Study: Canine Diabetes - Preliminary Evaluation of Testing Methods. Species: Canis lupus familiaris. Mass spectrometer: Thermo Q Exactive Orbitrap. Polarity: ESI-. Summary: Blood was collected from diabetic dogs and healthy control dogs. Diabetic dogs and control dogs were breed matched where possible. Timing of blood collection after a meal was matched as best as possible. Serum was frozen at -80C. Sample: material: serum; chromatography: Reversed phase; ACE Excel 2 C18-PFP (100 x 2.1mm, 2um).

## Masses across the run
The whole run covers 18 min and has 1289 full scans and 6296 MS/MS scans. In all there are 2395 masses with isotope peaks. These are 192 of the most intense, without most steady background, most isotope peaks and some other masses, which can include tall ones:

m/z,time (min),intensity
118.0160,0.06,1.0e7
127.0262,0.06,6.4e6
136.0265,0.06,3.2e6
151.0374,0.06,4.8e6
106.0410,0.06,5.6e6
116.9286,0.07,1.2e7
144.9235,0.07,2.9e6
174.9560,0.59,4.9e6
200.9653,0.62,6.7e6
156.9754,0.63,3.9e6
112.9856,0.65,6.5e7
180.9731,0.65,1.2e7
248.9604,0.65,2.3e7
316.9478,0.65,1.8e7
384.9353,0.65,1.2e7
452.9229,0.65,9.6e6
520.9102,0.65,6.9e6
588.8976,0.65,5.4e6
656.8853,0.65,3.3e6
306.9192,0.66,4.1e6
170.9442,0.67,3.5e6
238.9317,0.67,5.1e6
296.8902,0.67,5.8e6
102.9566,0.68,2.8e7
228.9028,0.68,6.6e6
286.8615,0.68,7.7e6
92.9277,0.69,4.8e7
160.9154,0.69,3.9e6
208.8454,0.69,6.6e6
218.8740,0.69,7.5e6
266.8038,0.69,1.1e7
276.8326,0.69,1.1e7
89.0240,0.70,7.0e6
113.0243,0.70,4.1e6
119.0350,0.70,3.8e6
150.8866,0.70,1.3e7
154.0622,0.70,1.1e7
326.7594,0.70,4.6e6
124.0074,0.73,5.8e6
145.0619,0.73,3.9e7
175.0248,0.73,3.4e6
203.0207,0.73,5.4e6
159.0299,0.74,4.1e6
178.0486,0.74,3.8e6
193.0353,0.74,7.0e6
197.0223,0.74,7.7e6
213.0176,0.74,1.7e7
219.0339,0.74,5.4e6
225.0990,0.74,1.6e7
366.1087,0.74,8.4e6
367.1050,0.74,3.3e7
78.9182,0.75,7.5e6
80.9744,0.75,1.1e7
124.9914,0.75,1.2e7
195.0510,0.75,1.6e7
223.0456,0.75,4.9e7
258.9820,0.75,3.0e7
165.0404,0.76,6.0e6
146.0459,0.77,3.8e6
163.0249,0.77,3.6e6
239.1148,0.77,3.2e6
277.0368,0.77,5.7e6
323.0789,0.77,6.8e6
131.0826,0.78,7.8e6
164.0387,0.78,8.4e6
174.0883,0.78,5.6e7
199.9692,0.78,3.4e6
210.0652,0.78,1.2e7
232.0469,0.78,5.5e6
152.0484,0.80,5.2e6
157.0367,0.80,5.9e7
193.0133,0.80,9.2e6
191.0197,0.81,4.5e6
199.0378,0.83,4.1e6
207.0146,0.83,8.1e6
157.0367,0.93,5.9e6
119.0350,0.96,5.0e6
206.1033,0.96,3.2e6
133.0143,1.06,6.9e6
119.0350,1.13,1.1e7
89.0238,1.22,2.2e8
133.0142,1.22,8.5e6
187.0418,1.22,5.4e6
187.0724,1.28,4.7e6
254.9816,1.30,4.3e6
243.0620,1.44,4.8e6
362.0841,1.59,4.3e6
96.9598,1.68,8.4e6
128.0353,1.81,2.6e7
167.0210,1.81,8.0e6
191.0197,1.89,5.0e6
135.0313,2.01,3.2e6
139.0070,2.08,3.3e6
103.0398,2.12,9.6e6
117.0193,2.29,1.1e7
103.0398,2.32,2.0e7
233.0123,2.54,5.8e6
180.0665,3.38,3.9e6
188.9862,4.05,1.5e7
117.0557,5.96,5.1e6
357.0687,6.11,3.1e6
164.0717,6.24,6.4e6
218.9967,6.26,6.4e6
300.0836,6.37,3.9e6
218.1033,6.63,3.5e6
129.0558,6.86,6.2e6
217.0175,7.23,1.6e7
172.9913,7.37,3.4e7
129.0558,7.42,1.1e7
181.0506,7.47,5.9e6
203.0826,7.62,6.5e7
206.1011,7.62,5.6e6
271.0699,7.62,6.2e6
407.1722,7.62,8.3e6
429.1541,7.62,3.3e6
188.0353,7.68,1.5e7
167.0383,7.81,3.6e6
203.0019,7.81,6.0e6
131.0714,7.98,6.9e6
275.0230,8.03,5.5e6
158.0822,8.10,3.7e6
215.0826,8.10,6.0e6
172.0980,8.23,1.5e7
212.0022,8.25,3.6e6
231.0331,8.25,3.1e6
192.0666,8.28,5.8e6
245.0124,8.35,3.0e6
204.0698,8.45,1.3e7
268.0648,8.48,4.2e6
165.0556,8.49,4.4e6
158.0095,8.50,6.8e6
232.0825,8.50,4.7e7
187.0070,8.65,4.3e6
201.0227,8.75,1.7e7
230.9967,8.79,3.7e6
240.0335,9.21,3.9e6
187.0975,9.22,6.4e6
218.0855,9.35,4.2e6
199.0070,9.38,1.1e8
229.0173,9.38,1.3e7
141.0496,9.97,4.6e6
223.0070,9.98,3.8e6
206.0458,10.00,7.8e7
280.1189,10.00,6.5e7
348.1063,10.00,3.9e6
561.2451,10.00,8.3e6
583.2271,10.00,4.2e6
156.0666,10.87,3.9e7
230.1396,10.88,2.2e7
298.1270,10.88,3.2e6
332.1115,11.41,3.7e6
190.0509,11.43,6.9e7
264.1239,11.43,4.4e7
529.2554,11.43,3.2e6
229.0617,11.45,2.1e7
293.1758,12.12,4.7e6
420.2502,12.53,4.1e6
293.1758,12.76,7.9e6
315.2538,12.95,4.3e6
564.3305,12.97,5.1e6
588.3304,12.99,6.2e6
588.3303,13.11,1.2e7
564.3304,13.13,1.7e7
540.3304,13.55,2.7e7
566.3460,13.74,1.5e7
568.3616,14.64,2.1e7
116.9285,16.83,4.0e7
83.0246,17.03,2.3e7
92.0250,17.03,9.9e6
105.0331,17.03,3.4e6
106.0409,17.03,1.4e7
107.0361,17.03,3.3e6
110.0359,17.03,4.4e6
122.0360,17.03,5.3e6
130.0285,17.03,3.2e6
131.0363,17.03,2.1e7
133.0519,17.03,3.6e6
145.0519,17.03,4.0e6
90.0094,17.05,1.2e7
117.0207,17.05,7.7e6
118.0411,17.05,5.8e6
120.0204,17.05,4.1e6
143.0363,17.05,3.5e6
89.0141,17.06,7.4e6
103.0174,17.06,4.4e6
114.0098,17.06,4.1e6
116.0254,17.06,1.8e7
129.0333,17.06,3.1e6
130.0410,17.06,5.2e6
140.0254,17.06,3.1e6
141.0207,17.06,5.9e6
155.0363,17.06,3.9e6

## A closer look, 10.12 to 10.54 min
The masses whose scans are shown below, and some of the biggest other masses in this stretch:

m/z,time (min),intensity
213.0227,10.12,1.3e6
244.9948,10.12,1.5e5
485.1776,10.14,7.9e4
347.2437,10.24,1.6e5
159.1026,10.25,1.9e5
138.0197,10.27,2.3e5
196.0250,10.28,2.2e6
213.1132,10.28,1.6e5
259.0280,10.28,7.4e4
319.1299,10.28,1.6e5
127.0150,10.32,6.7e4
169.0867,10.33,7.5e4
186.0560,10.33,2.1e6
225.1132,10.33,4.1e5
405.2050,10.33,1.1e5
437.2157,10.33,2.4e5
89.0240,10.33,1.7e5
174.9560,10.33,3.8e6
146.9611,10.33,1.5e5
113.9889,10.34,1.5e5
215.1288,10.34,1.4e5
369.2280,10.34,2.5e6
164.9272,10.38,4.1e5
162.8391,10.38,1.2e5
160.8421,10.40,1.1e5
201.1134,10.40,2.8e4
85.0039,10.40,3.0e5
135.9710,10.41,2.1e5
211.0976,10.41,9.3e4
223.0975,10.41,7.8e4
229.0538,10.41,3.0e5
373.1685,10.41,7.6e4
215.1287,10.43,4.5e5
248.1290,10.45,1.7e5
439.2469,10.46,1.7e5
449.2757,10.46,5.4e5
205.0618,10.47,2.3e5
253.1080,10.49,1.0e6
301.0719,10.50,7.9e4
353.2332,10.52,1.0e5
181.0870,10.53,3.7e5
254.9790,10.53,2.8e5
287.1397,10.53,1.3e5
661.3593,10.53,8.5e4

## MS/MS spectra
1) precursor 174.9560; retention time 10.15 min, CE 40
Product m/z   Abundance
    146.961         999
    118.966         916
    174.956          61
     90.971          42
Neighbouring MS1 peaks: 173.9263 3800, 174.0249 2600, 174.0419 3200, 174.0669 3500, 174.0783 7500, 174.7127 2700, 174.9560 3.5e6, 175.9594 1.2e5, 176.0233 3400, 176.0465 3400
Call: Probably not a sample metabolite as such: calcium adduct ion, CaC3H3O6-.

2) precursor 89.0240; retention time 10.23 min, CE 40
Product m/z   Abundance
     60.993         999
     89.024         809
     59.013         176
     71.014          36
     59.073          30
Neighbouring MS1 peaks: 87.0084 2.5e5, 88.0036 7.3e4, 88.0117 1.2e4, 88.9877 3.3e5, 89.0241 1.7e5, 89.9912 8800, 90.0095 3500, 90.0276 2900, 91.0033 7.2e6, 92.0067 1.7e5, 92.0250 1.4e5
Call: Likely Dihydroxyacetone, O=C(CO)CO or a close isomer (C3H6O3, [M-H]-). The spectrum may be mixed.
Annotated peaks: 59.013: C2H3O2- | 60.993: CHO3- | 89.024: C3H5O3- (precursor)
Candidates for C3H6O3 [M-H]-, with the chance of each: Dihydroxyacetone, O=C(CO)CO (26%) | Lactic acid, CC(O)C(=O)O (15%) | 3-hydroxypropionic acid, O=C(O)CCO (7%) | something else (52%)

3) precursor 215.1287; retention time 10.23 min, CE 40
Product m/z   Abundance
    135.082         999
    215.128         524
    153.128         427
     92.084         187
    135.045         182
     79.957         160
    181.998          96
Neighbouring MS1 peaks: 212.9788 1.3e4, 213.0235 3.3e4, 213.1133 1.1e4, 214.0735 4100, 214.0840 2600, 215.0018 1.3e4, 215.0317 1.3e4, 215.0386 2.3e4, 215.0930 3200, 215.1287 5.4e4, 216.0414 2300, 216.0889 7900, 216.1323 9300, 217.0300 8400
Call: Ion C11H19O4-, likely [M-H]- of C11H20O4; structure open.
Annotated peaks: 135.045: C8H7O2- | 135.082: C9H11O- | 153.128: C10H17O- | 215.128: C11H19O4- (precursor)
Candidates for C11H20O4 [M-H]-, with the chance of each: Undecanedioic acid, O=C(O)CCCCCCCCCC(=O)O (17%) | something else (83%)

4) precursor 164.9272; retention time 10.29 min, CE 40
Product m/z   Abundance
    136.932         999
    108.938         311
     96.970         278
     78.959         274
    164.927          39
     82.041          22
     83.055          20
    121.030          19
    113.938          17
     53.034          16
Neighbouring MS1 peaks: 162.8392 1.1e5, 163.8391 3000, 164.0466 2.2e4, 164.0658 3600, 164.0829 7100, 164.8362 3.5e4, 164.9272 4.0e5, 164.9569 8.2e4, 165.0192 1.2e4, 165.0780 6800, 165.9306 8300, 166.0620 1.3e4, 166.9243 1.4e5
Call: Likely inorganic or metal-containing ion.

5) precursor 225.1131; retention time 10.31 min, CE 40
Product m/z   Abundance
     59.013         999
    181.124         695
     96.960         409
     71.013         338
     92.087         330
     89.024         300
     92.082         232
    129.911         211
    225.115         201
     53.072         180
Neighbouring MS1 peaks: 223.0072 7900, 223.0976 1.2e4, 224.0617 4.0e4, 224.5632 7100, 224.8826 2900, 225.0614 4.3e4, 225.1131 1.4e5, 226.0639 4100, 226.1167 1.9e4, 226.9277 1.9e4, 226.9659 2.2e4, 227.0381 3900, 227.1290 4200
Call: Composition C12H17O4-; not identified further.
Annotated peaks: 59.013: C2H3O2- | 71.013: C3H3O2- | 89.024: C3H5O3- | 181.124: C11H17O2- | 225.115: C12H17O4- (precursor)

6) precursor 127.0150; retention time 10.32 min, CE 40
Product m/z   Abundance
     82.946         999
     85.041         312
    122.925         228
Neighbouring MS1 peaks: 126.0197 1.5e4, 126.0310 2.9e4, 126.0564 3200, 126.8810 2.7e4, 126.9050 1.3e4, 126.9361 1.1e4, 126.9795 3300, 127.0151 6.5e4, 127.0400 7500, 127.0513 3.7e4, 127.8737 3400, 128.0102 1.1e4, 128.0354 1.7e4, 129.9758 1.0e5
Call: Tentative composition C4H3N2O3-. A better scan would help confirm this. The spectrum may be mixed.

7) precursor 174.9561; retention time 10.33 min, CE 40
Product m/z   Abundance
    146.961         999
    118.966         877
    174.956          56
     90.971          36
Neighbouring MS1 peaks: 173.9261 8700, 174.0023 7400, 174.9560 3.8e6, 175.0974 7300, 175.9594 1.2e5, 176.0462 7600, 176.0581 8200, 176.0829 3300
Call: Probably not a sample metabolite as such: calcium adduct ion, CaC3H3O6-.

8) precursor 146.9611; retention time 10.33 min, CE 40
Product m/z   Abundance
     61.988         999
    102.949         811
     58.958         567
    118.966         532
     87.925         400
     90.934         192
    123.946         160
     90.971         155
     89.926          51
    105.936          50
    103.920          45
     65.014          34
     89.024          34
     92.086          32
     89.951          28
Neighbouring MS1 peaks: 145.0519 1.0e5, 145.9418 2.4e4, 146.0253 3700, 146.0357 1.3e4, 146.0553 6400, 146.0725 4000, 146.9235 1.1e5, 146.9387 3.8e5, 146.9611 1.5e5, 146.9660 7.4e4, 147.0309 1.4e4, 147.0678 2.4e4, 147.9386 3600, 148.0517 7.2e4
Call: Likely inorganic or metal-containing ion. The spectrum may be mixed.

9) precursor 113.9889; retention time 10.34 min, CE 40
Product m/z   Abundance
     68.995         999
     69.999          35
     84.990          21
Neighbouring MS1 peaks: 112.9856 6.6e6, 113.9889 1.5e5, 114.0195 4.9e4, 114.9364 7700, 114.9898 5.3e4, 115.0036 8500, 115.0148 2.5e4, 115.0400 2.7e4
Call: [M-H]- of C2HF3O2, probably Trifluoroacetic acid, O=C(O)C(F)(F)F. Likely class: Carboxylic acids and derivatives. The selected precursor is its M+1 isotope peak.

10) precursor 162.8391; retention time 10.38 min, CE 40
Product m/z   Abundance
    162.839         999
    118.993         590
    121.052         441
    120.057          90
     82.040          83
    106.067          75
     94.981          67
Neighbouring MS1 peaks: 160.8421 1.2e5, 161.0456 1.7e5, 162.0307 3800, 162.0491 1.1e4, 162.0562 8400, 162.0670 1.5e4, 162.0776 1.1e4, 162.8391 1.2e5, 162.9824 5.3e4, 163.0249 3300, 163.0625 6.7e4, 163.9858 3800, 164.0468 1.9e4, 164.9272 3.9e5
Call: Formula: undetermined. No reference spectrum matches. The spectrum may be mixed.

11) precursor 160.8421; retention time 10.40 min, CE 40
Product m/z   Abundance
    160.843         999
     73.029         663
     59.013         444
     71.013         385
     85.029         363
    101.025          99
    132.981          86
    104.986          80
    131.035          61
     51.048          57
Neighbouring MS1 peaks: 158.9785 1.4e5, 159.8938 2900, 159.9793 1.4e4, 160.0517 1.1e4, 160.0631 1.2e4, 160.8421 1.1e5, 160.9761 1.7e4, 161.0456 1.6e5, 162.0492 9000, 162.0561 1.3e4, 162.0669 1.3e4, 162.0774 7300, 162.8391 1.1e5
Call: Formula: undetermined. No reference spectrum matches. The spectrum may be mixed.

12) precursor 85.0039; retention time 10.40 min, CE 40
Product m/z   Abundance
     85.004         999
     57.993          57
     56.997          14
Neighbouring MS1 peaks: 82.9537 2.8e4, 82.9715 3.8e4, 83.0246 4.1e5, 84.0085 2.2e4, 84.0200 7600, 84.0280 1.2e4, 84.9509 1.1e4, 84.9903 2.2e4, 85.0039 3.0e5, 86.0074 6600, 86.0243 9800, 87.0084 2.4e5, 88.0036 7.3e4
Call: Ion C2HN2O2-, likely [M-H]- of C2H2N2O2; structure open.
Annotated peaks: 57.993: CNO2- | 85.004: C2HN2O2- (precursor)

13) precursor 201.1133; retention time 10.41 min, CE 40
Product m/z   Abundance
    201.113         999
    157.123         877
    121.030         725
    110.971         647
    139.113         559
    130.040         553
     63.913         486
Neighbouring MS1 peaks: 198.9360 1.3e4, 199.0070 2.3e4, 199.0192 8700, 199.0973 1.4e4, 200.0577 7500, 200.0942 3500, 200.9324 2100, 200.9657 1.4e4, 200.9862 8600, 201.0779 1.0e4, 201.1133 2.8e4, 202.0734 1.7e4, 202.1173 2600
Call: Composition C10H17O4-; not identified further.
Annotated peaks: 121.030: C7H5O2- | 139.113: C9H15O- | 157.123: C9H17O2- | 201.113: C10H17O4- (precursor)

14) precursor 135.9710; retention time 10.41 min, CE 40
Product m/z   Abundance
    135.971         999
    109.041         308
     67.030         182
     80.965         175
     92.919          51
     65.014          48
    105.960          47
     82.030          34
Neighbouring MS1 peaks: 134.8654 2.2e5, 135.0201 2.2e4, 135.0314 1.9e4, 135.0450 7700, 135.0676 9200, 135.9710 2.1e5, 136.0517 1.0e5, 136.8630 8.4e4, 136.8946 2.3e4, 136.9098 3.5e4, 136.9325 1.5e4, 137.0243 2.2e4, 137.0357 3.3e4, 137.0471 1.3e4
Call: Ion C2H2NO4S-, likely [M-H]- of C2H3NO4S; structure open.

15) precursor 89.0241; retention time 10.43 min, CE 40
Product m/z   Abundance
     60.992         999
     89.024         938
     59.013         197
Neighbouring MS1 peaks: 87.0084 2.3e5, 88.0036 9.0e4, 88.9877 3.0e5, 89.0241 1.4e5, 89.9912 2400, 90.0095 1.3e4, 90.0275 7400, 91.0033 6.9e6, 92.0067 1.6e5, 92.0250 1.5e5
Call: Ion C3H5O3-, likely [M-H]- of C3H6O3; structure open. A better scan would help confirm this. The spectrum may be mixed.
Annotated peaks: 59.013: C2H3O2- | 60.992: CHO3- | 89.024: C3H5O3- (precursor)
Candidates for C3H6O3 [M-H]-, with the chance of each: Methoxyacetic acid, COCC(=O)O (14%) | 2-hydroperoxypropanal, CC(C=O)OO (11%) | oxetane-2,2-diol, OC1(O)CCO1 (10%) | Glyceraldehyde, O=CC(O)CO (6%) | 3-hydroxypropionic acid, O=C(O)CCO (5%) | something else (54%)

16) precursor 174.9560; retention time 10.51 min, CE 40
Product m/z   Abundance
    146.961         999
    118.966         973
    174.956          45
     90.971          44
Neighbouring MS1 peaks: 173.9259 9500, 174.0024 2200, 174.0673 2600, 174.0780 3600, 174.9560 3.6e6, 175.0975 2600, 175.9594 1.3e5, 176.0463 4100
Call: Probably not a sample metabolite as such: calcium adduct ion, CaC3H3O6-.

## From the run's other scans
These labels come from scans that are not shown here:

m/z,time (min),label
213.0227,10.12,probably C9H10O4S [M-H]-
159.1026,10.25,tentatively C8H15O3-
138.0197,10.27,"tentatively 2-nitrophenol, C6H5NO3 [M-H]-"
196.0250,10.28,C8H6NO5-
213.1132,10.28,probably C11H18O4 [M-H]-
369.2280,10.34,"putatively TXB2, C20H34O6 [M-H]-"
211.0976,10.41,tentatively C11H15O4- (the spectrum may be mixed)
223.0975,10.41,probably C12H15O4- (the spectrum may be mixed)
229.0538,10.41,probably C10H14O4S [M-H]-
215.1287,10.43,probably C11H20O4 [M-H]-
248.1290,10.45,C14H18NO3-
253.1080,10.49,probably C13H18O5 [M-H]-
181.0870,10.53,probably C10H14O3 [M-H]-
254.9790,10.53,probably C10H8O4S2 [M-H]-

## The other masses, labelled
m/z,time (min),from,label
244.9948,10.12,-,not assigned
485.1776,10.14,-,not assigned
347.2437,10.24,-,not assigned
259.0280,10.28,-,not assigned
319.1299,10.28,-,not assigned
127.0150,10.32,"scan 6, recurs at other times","tentatively C4H3N2O3- (the spectrum may be mixed) (perhaps background, or a peak's tail)"
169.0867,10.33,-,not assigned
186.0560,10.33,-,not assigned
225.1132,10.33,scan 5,C12H17O4-
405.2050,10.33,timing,probably [M+Cl]- of the molecule that gives 369.2280 (putatively TXB2)
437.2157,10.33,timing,probably [M-H+HCOONa]- of the molecule that gives 369.2280 (putatively TXB2)
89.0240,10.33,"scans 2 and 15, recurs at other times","likely Dihydroxyacetone or an isomer, C3H6O3 [M-H]- (the spectrum may be mixed) (perhaps background, or a peak's tail)"
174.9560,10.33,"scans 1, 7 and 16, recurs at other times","probably a calcium adduct ion (perhaps background, or a peak's tail)"
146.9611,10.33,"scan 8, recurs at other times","probably an inorganic or metal-containing ion (perhaps background, or a peak's tail)"
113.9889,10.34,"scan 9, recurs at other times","perhaps an isotope peak of C2F3O2- (perhaps background, or a peak's tail)"
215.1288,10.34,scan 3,probably C11H20O4 [M-H]-
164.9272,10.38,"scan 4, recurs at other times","probably an inorganic or metal-containing ion (perhaps background, or a peak's tail)"
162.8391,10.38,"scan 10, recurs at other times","not assigned (perhaps background, or a peak's tail)"
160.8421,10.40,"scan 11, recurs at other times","not assigned (perhaps background, or a peak's tail)"
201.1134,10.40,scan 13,C10H17O4-
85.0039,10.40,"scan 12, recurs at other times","probably C2H2N2O2 [M-H]- (perhaps background, or a peak's tail)"
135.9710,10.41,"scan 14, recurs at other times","probably C2H3NO4S [M-H]- (perhaps background, or a peak's tail)"
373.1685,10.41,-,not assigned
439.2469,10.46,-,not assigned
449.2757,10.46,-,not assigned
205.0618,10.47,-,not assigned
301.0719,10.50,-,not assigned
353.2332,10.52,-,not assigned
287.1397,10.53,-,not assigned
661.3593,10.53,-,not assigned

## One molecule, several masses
- At 10.34 min, 3 masses probably come from one molecule, putatively TXB2 (C20H34O6): 369.2280 [M-H]-, 405.2050 [M+Cl]- and 437.2157 [M-H+HCOONa]-.